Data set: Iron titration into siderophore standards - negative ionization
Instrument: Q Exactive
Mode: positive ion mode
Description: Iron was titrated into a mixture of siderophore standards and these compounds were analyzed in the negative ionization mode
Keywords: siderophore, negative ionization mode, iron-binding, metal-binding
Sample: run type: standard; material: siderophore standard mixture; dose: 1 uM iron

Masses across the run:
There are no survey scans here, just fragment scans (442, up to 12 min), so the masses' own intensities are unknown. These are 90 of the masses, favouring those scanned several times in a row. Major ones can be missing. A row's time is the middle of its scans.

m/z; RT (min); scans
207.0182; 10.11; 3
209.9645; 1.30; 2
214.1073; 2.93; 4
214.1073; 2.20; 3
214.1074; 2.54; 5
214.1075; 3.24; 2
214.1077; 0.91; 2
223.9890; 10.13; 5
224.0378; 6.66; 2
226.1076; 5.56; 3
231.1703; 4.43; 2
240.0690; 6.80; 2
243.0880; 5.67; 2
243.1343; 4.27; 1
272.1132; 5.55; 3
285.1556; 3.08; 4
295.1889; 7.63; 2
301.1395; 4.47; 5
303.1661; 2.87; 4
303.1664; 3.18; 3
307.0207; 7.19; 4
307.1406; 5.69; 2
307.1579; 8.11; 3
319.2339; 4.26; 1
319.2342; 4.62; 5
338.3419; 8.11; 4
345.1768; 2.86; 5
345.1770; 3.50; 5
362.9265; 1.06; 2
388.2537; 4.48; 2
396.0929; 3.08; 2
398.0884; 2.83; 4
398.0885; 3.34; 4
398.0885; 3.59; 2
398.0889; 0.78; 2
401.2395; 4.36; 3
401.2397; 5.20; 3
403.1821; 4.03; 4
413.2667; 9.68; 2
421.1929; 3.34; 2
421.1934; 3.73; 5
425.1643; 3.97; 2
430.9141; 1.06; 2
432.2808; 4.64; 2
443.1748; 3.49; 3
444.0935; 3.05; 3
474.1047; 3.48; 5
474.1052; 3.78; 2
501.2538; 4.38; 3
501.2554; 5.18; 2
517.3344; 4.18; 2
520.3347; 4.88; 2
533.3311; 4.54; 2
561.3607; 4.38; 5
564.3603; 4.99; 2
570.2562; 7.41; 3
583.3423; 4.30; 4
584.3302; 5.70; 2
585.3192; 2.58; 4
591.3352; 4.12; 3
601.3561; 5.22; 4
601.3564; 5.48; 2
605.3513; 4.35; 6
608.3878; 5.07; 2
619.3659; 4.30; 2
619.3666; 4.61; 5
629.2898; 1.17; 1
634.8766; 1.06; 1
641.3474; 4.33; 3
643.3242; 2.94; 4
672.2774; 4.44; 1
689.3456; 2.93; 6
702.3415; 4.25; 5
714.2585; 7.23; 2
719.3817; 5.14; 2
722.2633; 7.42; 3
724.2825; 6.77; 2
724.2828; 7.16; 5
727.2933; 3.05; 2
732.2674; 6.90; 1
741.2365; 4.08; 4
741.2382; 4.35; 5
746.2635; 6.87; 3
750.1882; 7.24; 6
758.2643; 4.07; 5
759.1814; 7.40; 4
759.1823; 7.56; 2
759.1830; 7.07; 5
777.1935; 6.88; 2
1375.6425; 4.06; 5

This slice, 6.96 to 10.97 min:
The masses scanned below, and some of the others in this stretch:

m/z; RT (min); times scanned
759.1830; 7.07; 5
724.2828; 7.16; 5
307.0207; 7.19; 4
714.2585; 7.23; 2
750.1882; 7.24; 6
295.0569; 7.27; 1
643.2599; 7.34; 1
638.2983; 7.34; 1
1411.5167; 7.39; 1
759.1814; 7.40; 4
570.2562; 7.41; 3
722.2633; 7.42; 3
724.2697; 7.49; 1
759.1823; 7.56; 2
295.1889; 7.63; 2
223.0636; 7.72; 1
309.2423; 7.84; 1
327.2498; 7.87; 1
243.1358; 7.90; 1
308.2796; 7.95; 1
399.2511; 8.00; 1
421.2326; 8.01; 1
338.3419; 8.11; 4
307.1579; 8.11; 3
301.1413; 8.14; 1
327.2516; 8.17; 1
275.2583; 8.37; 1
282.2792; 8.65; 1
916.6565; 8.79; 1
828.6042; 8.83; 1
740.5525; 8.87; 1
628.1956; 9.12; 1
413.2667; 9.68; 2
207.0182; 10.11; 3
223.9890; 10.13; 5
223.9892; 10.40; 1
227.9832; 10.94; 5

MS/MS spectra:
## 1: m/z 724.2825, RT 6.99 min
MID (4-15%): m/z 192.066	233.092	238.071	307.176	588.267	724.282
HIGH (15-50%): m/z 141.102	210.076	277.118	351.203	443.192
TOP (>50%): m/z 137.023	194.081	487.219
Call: Assigned product ions: 277.118 C14H17N2O4+, 233.092 C12H13N2O3+, 210.076 C10H12NO4+, 194.081 C10H12NO3+, 141.102 C7H13N2O+, 137.023 C7H5O3+. Ion formula probably C35H42N5O12+. Confidence 0.59.

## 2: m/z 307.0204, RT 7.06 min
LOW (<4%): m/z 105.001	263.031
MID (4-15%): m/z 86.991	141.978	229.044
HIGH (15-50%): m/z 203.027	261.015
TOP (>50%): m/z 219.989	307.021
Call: Losses from the precursor: CH2O2 to 261.015. Assigned product ions: 261.015 C12H9N2OS2+, 219.989 C10H6NOS2+, 203.027 C10H7N2OS+. Tentatively O=C(O)C1CSC(c2csc(-c3ccccc3O)n2)=N1 (C13H10N2O3S2, [M+H]+). Confidence 0.55.
Candidates for C13H10N2O3S2 [M+H]+, with the chance of each: O=C(O)C1CSC(c2csc(-c3ccccc3O)n2)=N1, p=0.55; C=COc1ccc2nc(C3=NC(C(=O)O)CS3)sc2c1, p=0.06; O=C(O)C1CSC(C=Cc2nc3ccc(O)cc3s2)=N1, p=0.03; other, p=0.36

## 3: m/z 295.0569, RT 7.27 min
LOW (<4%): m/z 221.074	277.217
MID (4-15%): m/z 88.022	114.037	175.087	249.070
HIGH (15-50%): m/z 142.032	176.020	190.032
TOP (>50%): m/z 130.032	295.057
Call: Assigned ions: 249.070 C12H13N2O2S+, 190.032 C10H8NOS+, 176.020 C6H10NOS2+, 175.087 C10H11N2O+, 142.032 C6H8NOS+, 130.032 C5H8NOS+. Ion C13H15N2O2S2+, likely [M+H]+ of C13H14N2O2S2; structure open. Confidence 0.89.
Candidates for C13H14N2O2S2 [M+H]+, with the chance of each: CN1C(=O)CSC1C1CSC(c2ccccc2O)=N1 (in silico), p=0.19; other, p=0.81

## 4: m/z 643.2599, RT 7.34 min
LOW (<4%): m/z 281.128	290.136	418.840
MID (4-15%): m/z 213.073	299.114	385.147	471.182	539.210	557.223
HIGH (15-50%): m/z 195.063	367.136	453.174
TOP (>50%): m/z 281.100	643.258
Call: Peaks explained: 385.147 C16H26NaO9+, 367.136 C16H24NaO8+, 281.100 C12H18NaO6+, 195.063 C8H12NaO4+. Likely CC(O)CC(=O)OC(C)CC(=O)OC(C)CC(=O)OC(C)CC(=O)OC(C)CC(=O)OC(C)CC(=O)OC(C)CC(=O)O (C28H44O15, [M+Na]+). Confidence 0.79. Class: Carboxylic acids and derivatives.
Candidates for C28H44O15 [M+Na]+, with the chance of each: CC(O)CC(=O)OC(C)CC(=O)OC(C)CC(=O)OC(C)CC(=O)OC(C)CC(=O)OC(C)CC(=O)OC(C)CC(=O)O, p=0.79; other, p=0.21

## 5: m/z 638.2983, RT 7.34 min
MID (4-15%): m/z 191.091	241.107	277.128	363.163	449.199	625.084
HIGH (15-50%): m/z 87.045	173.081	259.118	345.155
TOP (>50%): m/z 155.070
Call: Assigned ions: 155.070 C8H11O3+, 87.045 C4H7O2+. Likely CC(O)CC(=O)OC(C)CC(=O)OC(C)CC(=O)OC(C)CC(=O)OC(C)CC(=O)OC(C)CC(=O)OC(C)CC(=O)O (C28H44O15, [M+NH4]+). Confidence 0.75. Class: Carboxylic acids and derivatives.
Candidates for C28H44O15 [M+NH4]+, with the chance of each: CC(O)CC(=O)OC(C)CC(=O)OC(C)CC(=O)OC(C)CC(=O)OC(C)CC(=O)OC(C)CC(=O)OC(C)CC(=O)O, p=0.75; other, p=0.25

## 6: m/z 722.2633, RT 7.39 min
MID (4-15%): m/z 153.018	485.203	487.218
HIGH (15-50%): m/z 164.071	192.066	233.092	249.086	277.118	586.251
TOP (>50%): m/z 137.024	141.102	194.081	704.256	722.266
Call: Fragments with one fitting formula: 141.102 C7H13N2O+. No formula scored well. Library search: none.

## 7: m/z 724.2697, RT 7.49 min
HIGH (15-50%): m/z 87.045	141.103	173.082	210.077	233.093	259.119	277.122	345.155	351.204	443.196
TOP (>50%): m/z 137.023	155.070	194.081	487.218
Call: Fragments with one fitting formula: 155.070 C8H11O3+, 141.103 C7H13N2O+. Candidate ion formulas, none certain: C34H43N3NaO13+ 0.24. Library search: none.

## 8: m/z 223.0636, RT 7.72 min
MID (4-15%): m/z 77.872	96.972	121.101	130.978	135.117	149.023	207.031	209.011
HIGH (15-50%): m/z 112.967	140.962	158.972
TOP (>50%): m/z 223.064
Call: No formula scored well. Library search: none.

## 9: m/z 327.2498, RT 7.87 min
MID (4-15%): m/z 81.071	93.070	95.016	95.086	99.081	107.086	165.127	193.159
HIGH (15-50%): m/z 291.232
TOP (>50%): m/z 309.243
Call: Fragments with one fitting formula: 107.086 C8H11+, 95.086 C7H11+, 81.071 C6H9+. No formula scored well. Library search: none.

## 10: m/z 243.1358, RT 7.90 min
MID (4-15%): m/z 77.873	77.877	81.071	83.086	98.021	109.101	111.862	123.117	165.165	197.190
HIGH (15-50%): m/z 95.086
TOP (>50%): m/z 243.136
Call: Ion formula probably C14H20NaO2+. A better scan would help confirm this. Confidence 0.88.

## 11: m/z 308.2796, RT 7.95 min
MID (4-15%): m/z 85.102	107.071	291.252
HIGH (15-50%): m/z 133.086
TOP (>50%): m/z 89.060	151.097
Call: Fragment formulas: 151.097 C6H15O4+, 85.102 C6H13+. Tentatively 2-[2-(2-decoxyethoxy)ethoxy]ethanol, CCCCCCCCCCOCCOCCOCCO or a related isomer (C16H34O4, [M+NH4]+). Confidence 0.56. Class: Organooxygen compounds.

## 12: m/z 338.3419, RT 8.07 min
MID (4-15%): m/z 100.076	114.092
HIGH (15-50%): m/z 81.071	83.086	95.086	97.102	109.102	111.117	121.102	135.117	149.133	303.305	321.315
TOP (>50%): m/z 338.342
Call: Losses from the precursor: NH3 to 321.315, H2O + NH3 to 303.305. Assigned product ions: 321.315 C22H41O+, 303.305 C22H39+, 97.102 C7H13+, 95.086 C7H11+, 83.086 C6H11+, 81.071 C6H9+. Ion C22H44NO+, likely [M+H]+ of C22H43NO; structure open. Confidence 0.98.

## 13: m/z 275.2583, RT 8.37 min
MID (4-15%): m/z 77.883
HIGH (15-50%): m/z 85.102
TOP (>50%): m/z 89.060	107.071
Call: Assigned product ions: 107.071 C4H11O3+, 85.102 C6H13+. Likely 2-(2-dodecoxyethoxy)ethanol, CCCCCCCCCCCCOCCOCCO or a close isomer (C16H34O3, [M+H]+). Confidence 0.76. Class: Organooxygen compounds.

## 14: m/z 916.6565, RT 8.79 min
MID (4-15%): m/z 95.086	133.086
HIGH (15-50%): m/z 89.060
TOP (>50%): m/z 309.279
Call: Peaks explained: 309.279 C20H37O2+, 89.060 C4H9O2+. Likely CCCCCCCCC=CCCCCCCCC(=O)OCCOCCOCCOCCOCCOCCOCCOCCOCCOCCOCCOCCOCCOCCO or a close isomer (C46H90O16, [M+NH4]+). Confidence 0.75.

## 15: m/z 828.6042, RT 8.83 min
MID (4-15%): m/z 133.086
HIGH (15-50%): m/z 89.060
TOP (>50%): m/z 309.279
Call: Tentatively CCCCCCCCC=CCCCCCCCC(=O)OCCOCCOCCOCCOCCOCCOCCOCCOCCOCCOCCOCCO or a related isomer (C42H82O14, [M+NH4]+). Confidence 0.68.

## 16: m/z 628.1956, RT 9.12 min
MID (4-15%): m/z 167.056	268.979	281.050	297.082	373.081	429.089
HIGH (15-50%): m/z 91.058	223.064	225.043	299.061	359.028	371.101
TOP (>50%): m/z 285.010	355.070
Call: Reads as siloxane background ion. Confidence 0.95.

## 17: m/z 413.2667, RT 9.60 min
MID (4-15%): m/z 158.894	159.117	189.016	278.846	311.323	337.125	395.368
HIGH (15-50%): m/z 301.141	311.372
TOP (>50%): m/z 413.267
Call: Assigned product ions: 301.141 C16H22NaO4+, 189.016 C8H6NaO4+, 159.117 C12H15+. Tentatively Dioctyl Phthalate, CCCCCCCCOC(=O)c1ccccc1C(=O)OCCCCCCCC or a related isomer (C24H38O4, [M+Na]+).

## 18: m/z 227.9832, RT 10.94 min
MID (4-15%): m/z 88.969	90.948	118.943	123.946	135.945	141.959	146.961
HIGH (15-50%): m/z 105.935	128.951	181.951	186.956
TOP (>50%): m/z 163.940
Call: Reads as inorganic or metal-containing ion. Confidence 0.80.

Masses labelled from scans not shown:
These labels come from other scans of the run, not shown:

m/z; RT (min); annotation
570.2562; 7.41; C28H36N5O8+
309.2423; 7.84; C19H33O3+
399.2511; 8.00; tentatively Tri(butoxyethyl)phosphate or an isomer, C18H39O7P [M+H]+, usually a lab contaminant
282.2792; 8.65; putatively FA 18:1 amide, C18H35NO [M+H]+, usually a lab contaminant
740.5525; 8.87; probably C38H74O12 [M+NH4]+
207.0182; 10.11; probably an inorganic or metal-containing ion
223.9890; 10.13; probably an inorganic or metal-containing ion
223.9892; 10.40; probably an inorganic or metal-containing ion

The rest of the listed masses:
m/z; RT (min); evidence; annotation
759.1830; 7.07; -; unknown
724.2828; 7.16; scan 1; tentatively C35H42N5O12+
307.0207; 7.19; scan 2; tentatively O=C(O)C1CSC(c2csc(-c3ccccc3O)n2)=N1, C13H10N2O3S2 [M+H]+
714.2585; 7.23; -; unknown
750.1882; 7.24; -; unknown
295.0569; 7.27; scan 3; probably C13H14N2O2S2 [M+H]+
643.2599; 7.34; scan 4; likely CC(O)CC(=O)OC(C)CC(=O)OC(C)CC(=O)OC(C)CC(=O)OC(C)CC(=O)OC(C)CC(=O)OC(C)CC(=O)O, C28H44O15 [M+Na]+, usually a lab contaminant
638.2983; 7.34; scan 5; likely CC(O)CC(=O)OC(C)CC(=O)OC(C)CC(=O)OC(C)CC(=O)OC(C)CC(=O)OC(C)CC(=O)OC(C)CC(=O)O, C28H44O15 [M+NH4]+, usually a lab contaminant
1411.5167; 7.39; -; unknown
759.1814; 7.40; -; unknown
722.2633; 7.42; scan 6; unknown
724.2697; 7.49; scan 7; unknown
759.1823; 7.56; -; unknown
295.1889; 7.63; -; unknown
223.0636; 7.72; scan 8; unknown
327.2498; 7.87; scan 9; unknown
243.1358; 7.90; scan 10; tentatively C14H20NaO2+
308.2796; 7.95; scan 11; tentatively 2-[2-(2-decoxyethoxy)ethoxy]ethanol or an isomer, C16H34O4 [M+NH4]+, usually a lab contaminant
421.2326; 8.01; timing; probably [M+Na]+ of the molecule that gives 399.2511 (tentatively Tri(butoxyethyl)phosphate or an isomer), usually a lab contaminant
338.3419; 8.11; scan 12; probably C22H43NO [M+H]+
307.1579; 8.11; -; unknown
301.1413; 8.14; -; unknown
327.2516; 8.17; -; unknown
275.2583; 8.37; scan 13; likely 2-(2-dodecoxyethoxy)ethanol or an isomer, C16H34O3 [M+H]+, usually a lab contaminant
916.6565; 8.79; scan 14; likely CCCCCCCCC=CCCCCCCCC(=O)OCCOCCOCCOCCOCCOCCOCCOCCOCCOCCOCCOCCOCCOCCO or an isomer, C46H90O16 [M+NH4]+, usually a lab contaminant
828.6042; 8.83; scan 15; tentatively CCCCCCCCC=CCCCCCCCC(=O)OCCOCCOCCOCCOCCOCCOCCOCCOCCOCCOCCOCCO or an isomer, C42H82O14 [M+NH4]+, usually a lab contaminant
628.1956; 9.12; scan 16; probably a siloxane background ion
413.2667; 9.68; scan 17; tentatively Dioctyl Phthalate or an isomer, C24H38O4 [M+Na]+, usually a lab contaminant
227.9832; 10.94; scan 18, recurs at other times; probably an inorganic or metal-containing ion (perhaps background, or a peak's tail)

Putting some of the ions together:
- At 8.00 min, 2 masses probably come from one molecule, tentatively Tri(butoxyethyl)phosphate or an isomer (C18H39O7P), usually a lab contaminant: 399.2511 [M+H]+ and 421.2326 [M+Na]+.